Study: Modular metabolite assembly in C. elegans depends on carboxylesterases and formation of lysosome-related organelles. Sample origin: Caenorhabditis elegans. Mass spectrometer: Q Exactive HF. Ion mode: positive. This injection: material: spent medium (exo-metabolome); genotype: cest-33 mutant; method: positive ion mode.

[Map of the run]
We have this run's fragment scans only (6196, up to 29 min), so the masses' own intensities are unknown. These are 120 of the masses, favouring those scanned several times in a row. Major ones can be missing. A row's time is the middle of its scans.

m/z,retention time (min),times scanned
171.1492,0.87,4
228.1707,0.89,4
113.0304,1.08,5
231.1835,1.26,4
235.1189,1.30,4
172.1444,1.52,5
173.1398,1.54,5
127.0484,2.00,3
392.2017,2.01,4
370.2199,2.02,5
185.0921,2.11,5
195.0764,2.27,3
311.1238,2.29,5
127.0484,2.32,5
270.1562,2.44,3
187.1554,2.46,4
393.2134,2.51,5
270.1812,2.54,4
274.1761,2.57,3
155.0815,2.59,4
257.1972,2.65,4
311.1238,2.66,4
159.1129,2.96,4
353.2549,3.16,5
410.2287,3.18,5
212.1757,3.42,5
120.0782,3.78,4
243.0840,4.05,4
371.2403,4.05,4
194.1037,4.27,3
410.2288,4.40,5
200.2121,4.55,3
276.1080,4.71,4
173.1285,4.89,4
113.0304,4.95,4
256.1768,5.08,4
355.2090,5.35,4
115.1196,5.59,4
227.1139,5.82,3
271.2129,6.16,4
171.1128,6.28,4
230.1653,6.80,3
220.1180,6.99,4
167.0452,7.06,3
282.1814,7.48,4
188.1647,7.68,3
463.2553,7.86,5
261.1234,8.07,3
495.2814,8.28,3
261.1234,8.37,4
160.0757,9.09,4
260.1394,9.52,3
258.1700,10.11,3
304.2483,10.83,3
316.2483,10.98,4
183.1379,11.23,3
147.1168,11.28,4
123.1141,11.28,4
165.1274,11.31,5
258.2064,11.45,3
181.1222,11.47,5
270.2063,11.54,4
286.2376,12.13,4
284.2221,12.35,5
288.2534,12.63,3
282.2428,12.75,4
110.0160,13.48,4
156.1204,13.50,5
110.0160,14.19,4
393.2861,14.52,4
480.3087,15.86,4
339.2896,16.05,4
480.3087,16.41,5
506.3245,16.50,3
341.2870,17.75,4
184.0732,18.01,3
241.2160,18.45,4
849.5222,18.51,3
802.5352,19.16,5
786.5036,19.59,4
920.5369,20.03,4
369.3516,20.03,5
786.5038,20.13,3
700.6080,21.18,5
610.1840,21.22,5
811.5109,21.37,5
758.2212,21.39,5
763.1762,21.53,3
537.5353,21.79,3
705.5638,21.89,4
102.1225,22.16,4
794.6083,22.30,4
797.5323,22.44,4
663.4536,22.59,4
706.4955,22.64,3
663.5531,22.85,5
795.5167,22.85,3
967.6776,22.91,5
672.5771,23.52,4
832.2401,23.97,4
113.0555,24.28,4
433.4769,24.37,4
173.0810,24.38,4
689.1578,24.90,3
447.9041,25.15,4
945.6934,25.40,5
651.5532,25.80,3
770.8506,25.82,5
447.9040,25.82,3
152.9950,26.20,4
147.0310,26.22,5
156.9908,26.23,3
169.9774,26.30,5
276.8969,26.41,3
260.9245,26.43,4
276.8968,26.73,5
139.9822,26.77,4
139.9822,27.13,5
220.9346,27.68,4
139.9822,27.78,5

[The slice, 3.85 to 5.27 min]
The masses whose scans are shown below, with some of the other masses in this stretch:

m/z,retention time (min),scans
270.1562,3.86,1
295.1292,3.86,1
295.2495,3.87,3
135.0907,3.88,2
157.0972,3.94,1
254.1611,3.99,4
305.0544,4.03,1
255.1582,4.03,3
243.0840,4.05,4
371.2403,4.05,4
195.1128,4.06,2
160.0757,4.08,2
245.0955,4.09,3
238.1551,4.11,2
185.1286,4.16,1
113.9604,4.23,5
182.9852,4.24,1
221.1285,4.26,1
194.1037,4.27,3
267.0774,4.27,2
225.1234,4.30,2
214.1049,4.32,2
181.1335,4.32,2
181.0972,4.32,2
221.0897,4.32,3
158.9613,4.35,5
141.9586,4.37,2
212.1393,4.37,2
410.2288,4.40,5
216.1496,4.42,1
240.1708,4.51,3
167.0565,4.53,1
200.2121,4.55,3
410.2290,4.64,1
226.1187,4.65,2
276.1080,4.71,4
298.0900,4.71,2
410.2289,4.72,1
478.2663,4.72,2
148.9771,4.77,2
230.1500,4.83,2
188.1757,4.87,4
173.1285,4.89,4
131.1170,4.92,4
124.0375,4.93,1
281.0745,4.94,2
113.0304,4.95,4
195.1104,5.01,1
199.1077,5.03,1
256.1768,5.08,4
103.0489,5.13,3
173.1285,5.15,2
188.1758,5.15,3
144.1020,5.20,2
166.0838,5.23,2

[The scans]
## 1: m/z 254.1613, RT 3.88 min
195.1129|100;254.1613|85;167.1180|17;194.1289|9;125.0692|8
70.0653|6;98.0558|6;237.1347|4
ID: Likely formula C11H19N5O2 ([M+H]+, ion C11H20N5O2+). Class: Carboxylic acids and derivatives.
Peak formulas, by exact mass: m/z 254.1613 precursor; m/z 237.1347 C11H17N4O2+ (loss of NH3); m/z 195.1129 C10H15N2O2+ (loss of CH5N3); m/z 194.1289 C10H16N3O+ (loss of CH4N2O); m/z 167.1180 C9H15N2O+ (loss of C2H5N3O); m/z 70.0653 C4H8N+ (loss of C7H12N4O2)
Possible structures for C11H19N5O2 [M+H]+ (probability): Verpacamide A, NC(N)=NCCCC1NC(=O)C2CCCN2C1=O 43%; other 57%

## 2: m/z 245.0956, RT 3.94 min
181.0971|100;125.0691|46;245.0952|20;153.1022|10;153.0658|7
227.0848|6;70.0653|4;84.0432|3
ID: Likely formula C10H16N2O3S ([M+H]+, ion C10H17N2O3S+).
Peak formulas, by exact mass: m/z 245.0952 precursor; m/z 227.0848 C10H15N2O2S+ (loss of H2O); m/z 181.0971 C9H13N2O2+ (loss of CH4OS); m/z 153.1022 C8H13N2O+ (loss of C2H4O2S); m/z 153.0658 C7H9N2O2+ (loss of C3H8OS); m/z 70.0653 C4H8N+ (loss of C6H9NO3S)
Possible structures for C10H16N2O3S [M+H]+ (probability): Cyclo(L-Pro-OMet), C[S+]([O-])CCC1NC(=O)C2CCCN2C1=O 49%; other 51%

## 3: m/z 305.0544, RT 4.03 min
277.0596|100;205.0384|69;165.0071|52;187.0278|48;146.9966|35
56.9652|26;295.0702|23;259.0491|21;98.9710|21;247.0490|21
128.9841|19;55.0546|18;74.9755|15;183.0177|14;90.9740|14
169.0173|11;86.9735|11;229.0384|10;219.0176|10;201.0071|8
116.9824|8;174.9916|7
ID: Losses from the precursor: CO to 277.0596, CH2O2 to 259.0491. Formula: undetermined. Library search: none.

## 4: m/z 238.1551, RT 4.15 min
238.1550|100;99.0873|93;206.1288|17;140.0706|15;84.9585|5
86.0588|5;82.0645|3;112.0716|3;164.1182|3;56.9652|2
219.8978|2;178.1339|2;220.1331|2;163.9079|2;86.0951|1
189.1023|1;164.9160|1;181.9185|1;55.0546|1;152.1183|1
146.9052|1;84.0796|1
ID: Tentative composition C12H20N3O2+. This ion alone may not settle the call.

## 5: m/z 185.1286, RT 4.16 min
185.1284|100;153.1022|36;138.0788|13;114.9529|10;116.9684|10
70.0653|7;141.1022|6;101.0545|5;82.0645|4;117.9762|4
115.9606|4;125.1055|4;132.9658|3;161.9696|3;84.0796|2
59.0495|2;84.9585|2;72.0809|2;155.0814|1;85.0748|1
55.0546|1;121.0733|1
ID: Tentative composition C9H17N2O2+.
Peak formulas, by exact mass: m/z 185.1284 precursor; m/z 155.0814 C7H11N2O2+ (loss of C2H6); m/z 153.1022 C8H13N2O+ (loss of CH4O); m/z 141.1022 C7H13N2O+ (loss of C2H4O); m/z 138.0788 C7H10N2O+•; m/z 84.0796 C5H10N+ (loss of C4H7NO2); m/z 82.0645 C5H8N+ (loss of C4H9NO2); m/z 72.0809 C4H10N+ (loss of C5H7NO2); m/z 70.0653 C4H8N+ (loss of C5H9NO2); m/z 59.0495 C3H7O+ (loss of C6H10N2O)

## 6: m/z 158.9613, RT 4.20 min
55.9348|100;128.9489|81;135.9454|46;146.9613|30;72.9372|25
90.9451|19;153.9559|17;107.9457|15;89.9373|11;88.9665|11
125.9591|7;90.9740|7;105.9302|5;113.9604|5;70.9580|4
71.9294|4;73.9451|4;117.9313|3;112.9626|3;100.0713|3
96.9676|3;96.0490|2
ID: Reads as inorganic or metal-containing ion.

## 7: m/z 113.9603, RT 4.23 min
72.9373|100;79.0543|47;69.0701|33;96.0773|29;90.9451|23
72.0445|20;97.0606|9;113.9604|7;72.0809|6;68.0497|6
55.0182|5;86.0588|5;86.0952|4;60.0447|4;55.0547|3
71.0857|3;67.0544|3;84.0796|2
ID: Formula: undetermined. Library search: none.

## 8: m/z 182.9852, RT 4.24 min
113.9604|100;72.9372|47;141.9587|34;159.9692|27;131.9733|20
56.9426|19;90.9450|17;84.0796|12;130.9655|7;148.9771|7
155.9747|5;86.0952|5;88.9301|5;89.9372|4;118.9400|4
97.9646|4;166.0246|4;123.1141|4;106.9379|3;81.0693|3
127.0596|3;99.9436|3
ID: Reads as inorganic or metal-containing ion.

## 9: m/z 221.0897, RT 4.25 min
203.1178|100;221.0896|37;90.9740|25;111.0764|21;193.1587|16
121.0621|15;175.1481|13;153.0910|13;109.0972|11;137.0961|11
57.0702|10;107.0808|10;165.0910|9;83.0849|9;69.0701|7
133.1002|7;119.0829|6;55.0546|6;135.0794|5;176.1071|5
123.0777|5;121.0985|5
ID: Tentative composition C9H14N2NaO3+. This ion alone may not settle the call.

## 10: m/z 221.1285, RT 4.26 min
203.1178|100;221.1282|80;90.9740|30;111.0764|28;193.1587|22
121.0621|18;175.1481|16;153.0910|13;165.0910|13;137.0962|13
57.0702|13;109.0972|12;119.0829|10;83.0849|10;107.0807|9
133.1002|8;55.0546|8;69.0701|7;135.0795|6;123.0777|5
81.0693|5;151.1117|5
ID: Likely formula C12H16N2O2 ([M+H]+, ion C12H17N2O2+).
Peak formulas, by exact mass: m/z 221.1282 precursor; m/z 203.1178 C12H15N2O+ (loss of H2O); m/z 165.0910 C10H13O2+ (loss of C2H4N2); m/z 153.0910 C9H13O2+ (loss of C3H4N2); m/z 151.1117 C10H15O+ (loss of C2H2N2O); m/z 137.0962 C9H13O+ (loss of C3H4N2O); m/z 135.0795 C9H11O+ (loss of C3H6N2O); m/z 133.1002 C10H13+ (loss of C2H4N2O2); m/z 107.0807 C3H11N2O2+ (loss of C9H6); m/z 83.0849 C6H11+ (loss of C6H6N2O2); m/z 81.0693 C6H9+ (loss of C6H8N2O2); m/z 69.0701 C5H9+ (loss of C7H8N2O2); m/z 57.0702 C4H9+ (loss of C8H8N2O2); m/z 55.0546 C4H7+ (loss of C8H10N2O2)

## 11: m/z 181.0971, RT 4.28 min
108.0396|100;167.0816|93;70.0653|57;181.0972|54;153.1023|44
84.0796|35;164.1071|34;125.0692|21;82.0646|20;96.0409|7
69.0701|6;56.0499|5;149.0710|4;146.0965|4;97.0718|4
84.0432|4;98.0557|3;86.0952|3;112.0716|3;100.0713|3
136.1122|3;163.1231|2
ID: Tentative composition C9H13N2O2+.
Peak formulas, by exact mass: m/z 181.0972 precursor; m/z 167.0816 C8H11N2O2+ (loss of CH2); m/z 153.1023 C8H13N2O+ (loss of CO); m/z 149.0710 C8H9N2O+ (loss of CH4O); m/z 84.0796 C5H10N+ (loss of C4H3NO2); m/z 82.0646 C5H8N+ (loss of C4H5NO2); m/z 70.0653 C4H8N+ (loss of C5H5NO2); m/z 69.0701 C5H9+ (loss of C4H4N2O2); m/z 56.0499 C3H6N+ (loss of C6H7NO2)

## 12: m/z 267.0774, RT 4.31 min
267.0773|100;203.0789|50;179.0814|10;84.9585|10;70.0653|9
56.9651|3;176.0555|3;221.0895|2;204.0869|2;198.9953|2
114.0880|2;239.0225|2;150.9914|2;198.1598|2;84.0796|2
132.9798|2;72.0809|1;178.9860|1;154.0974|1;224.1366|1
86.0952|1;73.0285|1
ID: Tentatively Cyclo(L-Pro-OMet), C[S+]([O-])CCC1NC(=O)C2CCCN2C1=O or a related isomer (C10H16N2O3S, [M+Na]+). Class: Carboxylic acids and derivatives. This ion alone may not settle the call.
Peak formulas, by exact mass: m/z 267.0773 precursor; m/z 221.0895 C9H14N2NaO3+ (loss of CH2S); m/z 203.0789 C9H12N2NaO2+ (loss of CH4OS); m/z 179.0814 C9H11N2O2+; m/z 70.0653 C4H8N+ (loss of C6H8NNaO3S)

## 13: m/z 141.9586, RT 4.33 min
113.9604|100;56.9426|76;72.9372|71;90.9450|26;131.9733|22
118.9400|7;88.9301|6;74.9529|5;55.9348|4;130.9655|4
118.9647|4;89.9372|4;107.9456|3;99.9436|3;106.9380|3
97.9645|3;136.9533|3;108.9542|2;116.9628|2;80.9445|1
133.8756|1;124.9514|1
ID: Reads as inorganic or metal-containing ion.

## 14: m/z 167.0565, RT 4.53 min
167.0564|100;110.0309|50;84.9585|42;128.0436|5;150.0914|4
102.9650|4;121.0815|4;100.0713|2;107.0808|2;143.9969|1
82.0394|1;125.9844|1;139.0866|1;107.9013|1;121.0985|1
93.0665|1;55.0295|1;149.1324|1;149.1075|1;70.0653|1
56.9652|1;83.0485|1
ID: Tentative composition C6H7N4O2+.

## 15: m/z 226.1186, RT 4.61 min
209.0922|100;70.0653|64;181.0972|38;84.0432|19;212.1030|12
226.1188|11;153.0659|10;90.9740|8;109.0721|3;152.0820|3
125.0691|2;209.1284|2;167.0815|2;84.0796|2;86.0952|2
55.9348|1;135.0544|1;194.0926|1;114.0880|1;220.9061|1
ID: Likely formula C10H15N3O3 ([M+H]+, ion C10H16N3O3+).
Peak formulas, by exact mass: m/z 226.1188 precursor; m/z 212.1030 C9H14N3O3+ (loss of CH2); m/z 209.0922 C10H13N2O3+ (loss of NH3); m/z 181.0972 C9H13N2O2+ (loss of CH3NO); m/z 153.0659 C7H9N2O2+ (loss of C3H7NO); m/z 84.0432 C4H6NO+ (loss of C6H10N2O2); m/z 70.0653 C4H8N+ (loss of C6H8N2O3)
Possible structures for C10H15N3O3 [M+H]+ (probability): NC(=O)CCC1NC(=O)C2CCCN2C1=O (in silico) 20%; NC(=O)C1CCC(=O)N2CCCC2C(=O)N1 4%; NC(=O)C1CCCN1C(=O)C1CCC(=O)N1 3%; other 73%

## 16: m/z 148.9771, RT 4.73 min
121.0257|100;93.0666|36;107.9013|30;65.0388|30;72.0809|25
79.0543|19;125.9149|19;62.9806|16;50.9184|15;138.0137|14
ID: Formula: undetermined. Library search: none.

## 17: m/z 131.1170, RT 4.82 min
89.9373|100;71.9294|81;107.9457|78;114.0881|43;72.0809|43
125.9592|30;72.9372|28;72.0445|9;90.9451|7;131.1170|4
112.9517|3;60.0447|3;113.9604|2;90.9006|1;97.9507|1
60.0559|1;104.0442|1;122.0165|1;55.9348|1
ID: Fragments with one fitting formula: 72.0809 C4H10N+, 72.0445 C3H6NO+. Formula: undetermined. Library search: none.

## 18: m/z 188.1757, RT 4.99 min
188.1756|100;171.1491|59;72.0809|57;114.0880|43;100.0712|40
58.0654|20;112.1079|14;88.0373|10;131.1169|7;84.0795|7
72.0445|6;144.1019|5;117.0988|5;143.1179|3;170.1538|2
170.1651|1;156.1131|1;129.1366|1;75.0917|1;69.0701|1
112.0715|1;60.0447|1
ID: The ion is C9H22N3O+. This ion alone may not settle the call.
Peak formulas, by exact mass: m/z 188.1756 precursor; m/z 171.1491 C9H19N2O+ (loss of NH3); m/z 143.1179 C7H15N2O+ (loss of C2H7N); m/z 131.1169 C6H15N2O+ (loss of C3H7N); m/z 84.0795 C5H10N+ (loss of C4H12N2O); m/z 72.0809 C4H10N+ (loss of C5H12N2O); m/z 72.0445 C3H6NO+ (loss of C6H16N2); m/z 58.0654 C3H8N+ (loss of C6H14N2O)

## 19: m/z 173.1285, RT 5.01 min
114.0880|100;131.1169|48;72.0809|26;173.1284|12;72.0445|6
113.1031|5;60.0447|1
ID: [M+H]+ of N-(4-acetamidobutyl)acetamide (C8H16N2O2); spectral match. CC(=O)NCCCCNC(C)=O.
Peak formulas, by exact mass: m/z 173.1284 precursor; m/z 131.1169 C6H15N2O+ (loss of C2H2O); m/z 72.0809 C4H10N+ (loss of C4H7NO2); m/z 72.0445 C3H6NO+ (loss of C5H11NO)

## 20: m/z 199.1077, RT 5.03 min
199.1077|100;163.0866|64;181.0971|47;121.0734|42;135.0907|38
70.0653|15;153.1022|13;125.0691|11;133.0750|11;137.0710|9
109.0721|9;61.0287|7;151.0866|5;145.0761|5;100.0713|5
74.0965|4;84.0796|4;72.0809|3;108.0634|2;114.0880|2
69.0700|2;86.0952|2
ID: Likely formula C9H14N2O3 ([M+H]+, ion C9H15N2O3+). Class: Diazines.
Peak formulas, by exact mass: m/z 199.1077 precursor; m/z 181.0971 C9H13N2O2+ (loss of H2O); m/z 163.0866 C9H11N2O+ (loss of 2 H2O); m/z 153.1022 C8H13N2O+ (loss of CH2O2); m/z 151.0866 C8H11N2O+ (loss of CH4O2); m/z 145.0761 C9H9N2+ (loss of 3 H2O); m/z 137.0710 C7H9N2O+ (loss of C2H6O2); m/z 135.0907 C8H11N2+ (loss of CH2O2 + H2O); m/z 133.0750 C8H9N2+; m/z 84.0796 C5H10N+ (loss of C4H5NO3); m/z 74.0965 C4H12N+ (loss of C5H3NO3); m/z 72.0809 C4H10N+ (loss of C5H5NO3); m/z 70.0653 C4H8N+ (loss of C5H7NO3); m/z 61.0287 C2H5O2+ (loss of C7H10N2O)
Possible structures for C9H14N2O3 [M+H]+ (probability): 2-Methyl-3-(2',3',4'-trihydroxybutyl)pyrazine, Cc1nccnc1CC(O)C(O)CO 14%; 4-(6-methylpyrazin-2-yl)butane-1,2,3-triol, Cc1cncc(CC(O)C(O)CO)n1 14%; other 72%

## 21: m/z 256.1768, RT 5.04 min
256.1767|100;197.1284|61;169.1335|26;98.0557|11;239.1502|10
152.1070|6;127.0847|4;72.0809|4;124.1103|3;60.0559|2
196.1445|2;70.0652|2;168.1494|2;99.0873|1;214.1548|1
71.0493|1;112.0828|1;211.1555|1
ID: Likely formula C11H21N5O2 ([M+H]+, ion C11H22N5O2+). Class: Carboxylic acids and derivatives.
Peak formulas, by exact mass: m/z 256.1767 precursor; m/z 239.1502 C11H19N4O2+ (loss of NH3); m/z 197.1284 C10H17N2O2+ (loss of CH5N3); m/z 169.1335 C9H17N2O+ (loss of C2H5N3O); m/z 152.1070 C9H14NO+ (loss of C2H8N4O); m/z 72.0809 C4H10N+ (loss of C7H12N4O2)
Possible structures for C11H21N5O2 [M+H]+ (probability): CC(C)C1NC(=O)C(CCCNC(=N)N)NC1=O (in silico) 20%; other 80%

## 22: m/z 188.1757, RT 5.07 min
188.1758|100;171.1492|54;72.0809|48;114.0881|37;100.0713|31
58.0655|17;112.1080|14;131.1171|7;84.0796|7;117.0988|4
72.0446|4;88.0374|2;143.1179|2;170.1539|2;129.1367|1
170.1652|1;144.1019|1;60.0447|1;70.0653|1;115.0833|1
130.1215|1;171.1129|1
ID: Best structure, with high confidence: N8-Acetylspermidine, CC(=O)NCCCCNCCCN (C9H21N3O, [M+H]+). Class: Carboximidic acids and derivatives.
Peak formulas, by exact mass: m/z 188.1758 precursor; m/z 171.1492 C9H19N2O+ (loss of NH3); m/z 143.1179 C7H15N2O+ (loss of C2H7N); m/z 131.1171 C6H15N2O+ (loss of C3H7N); m/z 84.0796 C5H10N+ (loss of C4H12N2O); m/z 72.0809 C4H10N+ (loss of C5H12N2O); m/z 72.0446 C3H6NO+ (loss of C6H16N2); m/z 58.0655 C3H8N+ (loss of C6H14N2O)
Possible structures for C9H21N3O [M+H]+ (probability): N8-Acetylspermidine, CC(=O)NCCCCNCCCN 96%; other 4%

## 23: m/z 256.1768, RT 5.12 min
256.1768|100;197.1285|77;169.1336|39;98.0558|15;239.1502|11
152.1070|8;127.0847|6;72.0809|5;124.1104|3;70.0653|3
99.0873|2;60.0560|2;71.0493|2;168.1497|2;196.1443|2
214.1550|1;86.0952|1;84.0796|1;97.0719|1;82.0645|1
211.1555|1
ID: Likely formula C11H21N5O2 ([M+H]+, ion C11H22N5O2+). Class: Carboxylic acids and derivatives.
Peak formulas, by exact mass: m/z 256.1768 precursor; m/z 239.1502 C11H19N4O2+ (loss of NH3); m/z 197.1285 C10H17N2O2+ (loss of CH5N3); m/z 169.1336 C9H17N2O+ (loss of C2H5N3O); m/z 152.1070 C9H14NO+ (loss of C2H8N4O); m/z 72.0809 C4H10N+ (loss of C7H12N4O2)
Possible structures for C11H21N5O2 [M+H]+ (probability): CC(C)C1NC(=O)C(CCCNC(=N)N)NC1=O (in silico) 20%; other 80%

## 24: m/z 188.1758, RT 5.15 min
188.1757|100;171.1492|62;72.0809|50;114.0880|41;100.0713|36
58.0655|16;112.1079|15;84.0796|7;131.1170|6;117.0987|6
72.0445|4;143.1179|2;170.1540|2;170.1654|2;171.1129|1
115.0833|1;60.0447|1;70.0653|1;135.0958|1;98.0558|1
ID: Best structure, with high confidence: N8-Acetylspermidine, CC(=O)NCCCCNCCCN (C9H21N3O, [M+H]+).
Peak formulas, by exact mass: m/z 188.1757 precursor; m/z 171.1492 C9H19N2O+ (loss of NH3); m/z 131.1170 C6H15N2O+ (loss of C3H7N); m/z 84.0796 C5H10N+ (loss of C4H12N2O); m/z 72.0809 C4H10N+ (loss of C5H12N2O); m/z 72.0445 C3H6NO+ (loss of C6H16N2); m/z 58.0655 C3H8N+ (loss of C6H14N2O)
Possible structures for C9H21N3O [M+H]+ (probability): N8-Acetylspermidine, CC(=O)NCCCCNCCCN 96%; other 4%

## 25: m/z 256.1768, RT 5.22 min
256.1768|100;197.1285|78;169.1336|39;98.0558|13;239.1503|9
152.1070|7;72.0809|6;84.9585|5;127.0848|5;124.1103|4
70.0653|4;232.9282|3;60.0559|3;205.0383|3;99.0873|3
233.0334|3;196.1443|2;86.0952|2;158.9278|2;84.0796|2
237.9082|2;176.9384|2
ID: Likely formula C11H21N5O2 ([M+H]+, ion C11H22N5O2+). Class: Carboxylic acids and derivatives.
Peak formulas, by exact mass: m/z 256.1768 precursor; m/z 239.1503 C11H19N4O2+ (loss of NH3); m/z 197.1285 C10H17N2O2+ (loss of CH5N3); m/z 169.1336 C9H17N2O+ (loss of C2H5N3O); m/z 152.1070 C9H14NO+ (loss of C2H8N4O); m/z 72.0809 C4H10N+ (loss of C7H12N4O2); m/z 70.0653 C4H8N+ (loss of C7H14N4O2)
Possible structures for C11H21N5O2 [M+H]+ (probability): CC(C)C1NC(=O)C(CCCNC(=N)N)NC1=O (in silico) 20%; other 80%

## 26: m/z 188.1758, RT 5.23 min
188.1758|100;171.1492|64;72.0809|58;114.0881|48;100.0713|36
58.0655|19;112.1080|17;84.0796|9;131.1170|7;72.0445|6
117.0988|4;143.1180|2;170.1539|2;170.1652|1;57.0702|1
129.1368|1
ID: Best structure, with high confidence: N8-Acetylspermidine, CC(=O)NCCCCNCCCN (C9H21N3O, [M+H]+). Class: Carboximidic acids and derivatives.
Peak formulas, by exact mass: m/z 188.1758 precursor; m/z 171.1492 C9H19N2O+ (loss of NH3); m/z 131.1170 C6H15N2O+ (loss of C3H7N); m/z 84.0796 C5H10N+ (loss of C4H12N2O); m/z 72.0809 C4H10N+ (loss of C5H12N2O); m/z 72.0445 C3H6NO+ (loss of C6H16N2); m/z 58.0655 C3H8N+ (loss of C6H14N2O)
Possible structures for C9H21N3O [M+H]+ (probability): N8-Acetylspermidine, CC(=O)NCCCCNCCCN 96%; other 4%

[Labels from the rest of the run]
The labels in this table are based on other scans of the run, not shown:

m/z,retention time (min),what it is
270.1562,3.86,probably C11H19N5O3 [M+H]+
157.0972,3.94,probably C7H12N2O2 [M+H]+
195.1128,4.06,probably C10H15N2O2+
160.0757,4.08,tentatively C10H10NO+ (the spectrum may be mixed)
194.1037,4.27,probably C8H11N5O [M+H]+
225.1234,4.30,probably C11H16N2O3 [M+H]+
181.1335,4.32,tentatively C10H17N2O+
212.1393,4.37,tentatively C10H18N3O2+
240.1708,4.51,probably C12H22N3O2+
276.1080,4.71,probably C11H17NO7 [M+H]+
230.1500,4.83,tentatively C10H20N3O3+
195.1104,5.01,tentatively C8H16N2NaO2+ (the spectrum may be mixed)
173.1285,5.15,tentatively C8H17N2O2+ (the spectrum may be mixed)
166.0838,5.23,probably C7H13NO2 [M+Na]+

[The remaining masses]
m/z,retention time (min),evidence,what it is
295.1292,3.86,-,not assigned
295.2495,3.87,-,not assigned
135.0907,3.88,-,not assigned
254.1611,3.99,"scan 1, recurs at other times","probably C11H19N5O2 [M+H]+ (perhaps background, or a peak's tail)"
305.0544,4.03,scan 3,not assigned
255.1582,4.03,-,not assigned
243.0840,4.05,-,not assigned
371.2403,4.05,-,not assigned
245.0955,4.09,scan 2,probably C10H16N2O3S [M+H]+
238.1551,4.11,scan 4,tentatively C12H20N3O2+
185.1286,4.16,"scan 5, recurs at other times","tentatively C9H17N2O2+ (perhaps background, or a peak's tail)"
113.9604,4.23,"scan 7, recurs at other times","not assigned (perhaps background, or a peak's tail)"
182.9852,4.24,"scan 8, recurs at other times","probably an inorganic or metal-containing ion (perhaps background, or a peak's tail)"
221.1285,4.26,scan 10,probably C12H16N2O2 [M+H]+
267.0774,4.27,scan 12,"tentatively Cyclo(L-Pro-OMet) or an isomer, C10H16N2O3S [M+Na]+"
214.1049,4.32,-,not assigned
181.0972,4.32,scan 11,tentatively C9H13N2O2+
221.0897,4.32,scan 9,tentatively C9H14N2NaO3+
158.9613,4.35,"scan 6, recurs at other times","probably an inorganic or metal-containing ion (perhaps background, or a peak's tail)"
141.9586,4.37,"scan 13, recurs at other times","probably an inorganic or metal-containing ion (perhaps background, or a peak's tail)"
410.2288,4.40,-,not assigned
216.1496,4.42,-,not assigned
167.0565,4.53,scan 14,tentatively C6H7N4O2+
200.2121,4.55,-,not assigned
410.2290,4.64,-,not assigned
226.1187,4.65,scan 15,probably C10H15N3O3 [M+H]+
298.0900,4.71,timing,probably [M+Na]+ of the molecule that gives 276.1080 (C11H17NO7)
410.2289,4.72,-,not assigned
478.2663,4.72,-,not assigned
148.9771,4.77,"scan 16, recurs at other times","not assigned (perhaps background, or a peak's tail)"
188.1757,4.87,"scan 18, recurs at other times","probably C9H22N3O+ (perhaps background, or a peak's tail)"
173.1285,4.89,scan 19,"putatively N-(4-acetamidobutyl)acetamide, C8H16N2O2 [M+H]+"
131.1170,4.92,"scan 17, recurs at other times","not assigned (perhaps background, or a peak's tail)"
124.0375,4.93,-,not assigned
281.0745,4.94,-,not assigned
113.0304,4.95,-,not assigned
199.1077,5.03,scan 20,probably C9H14N2O3 [M+H]+
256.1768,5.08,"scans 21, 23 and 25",probably C11H21N5O2 [M+H]+
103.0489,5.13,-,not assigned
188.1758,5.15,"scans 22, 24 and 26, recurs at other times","N8-Acetylspermidine, C9H21N3O [M+H]+ (perhaps background, or a peak's tail)"
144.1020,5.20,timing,probably [M+H]+ of the molecule that gives 166.0838 (C7H13NO2)

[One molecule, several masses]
- At 4.71 min, 2 masses probably come from one molecule, C11H17NO7: 276.1080 [M+H]+ and 298.0900 [M+Na]+.
- At 5.23 min, 2 masses probably come from one molecule, C7H13NO2: 166.0838 [M+Na]+ and 144.1020 [M+H]+.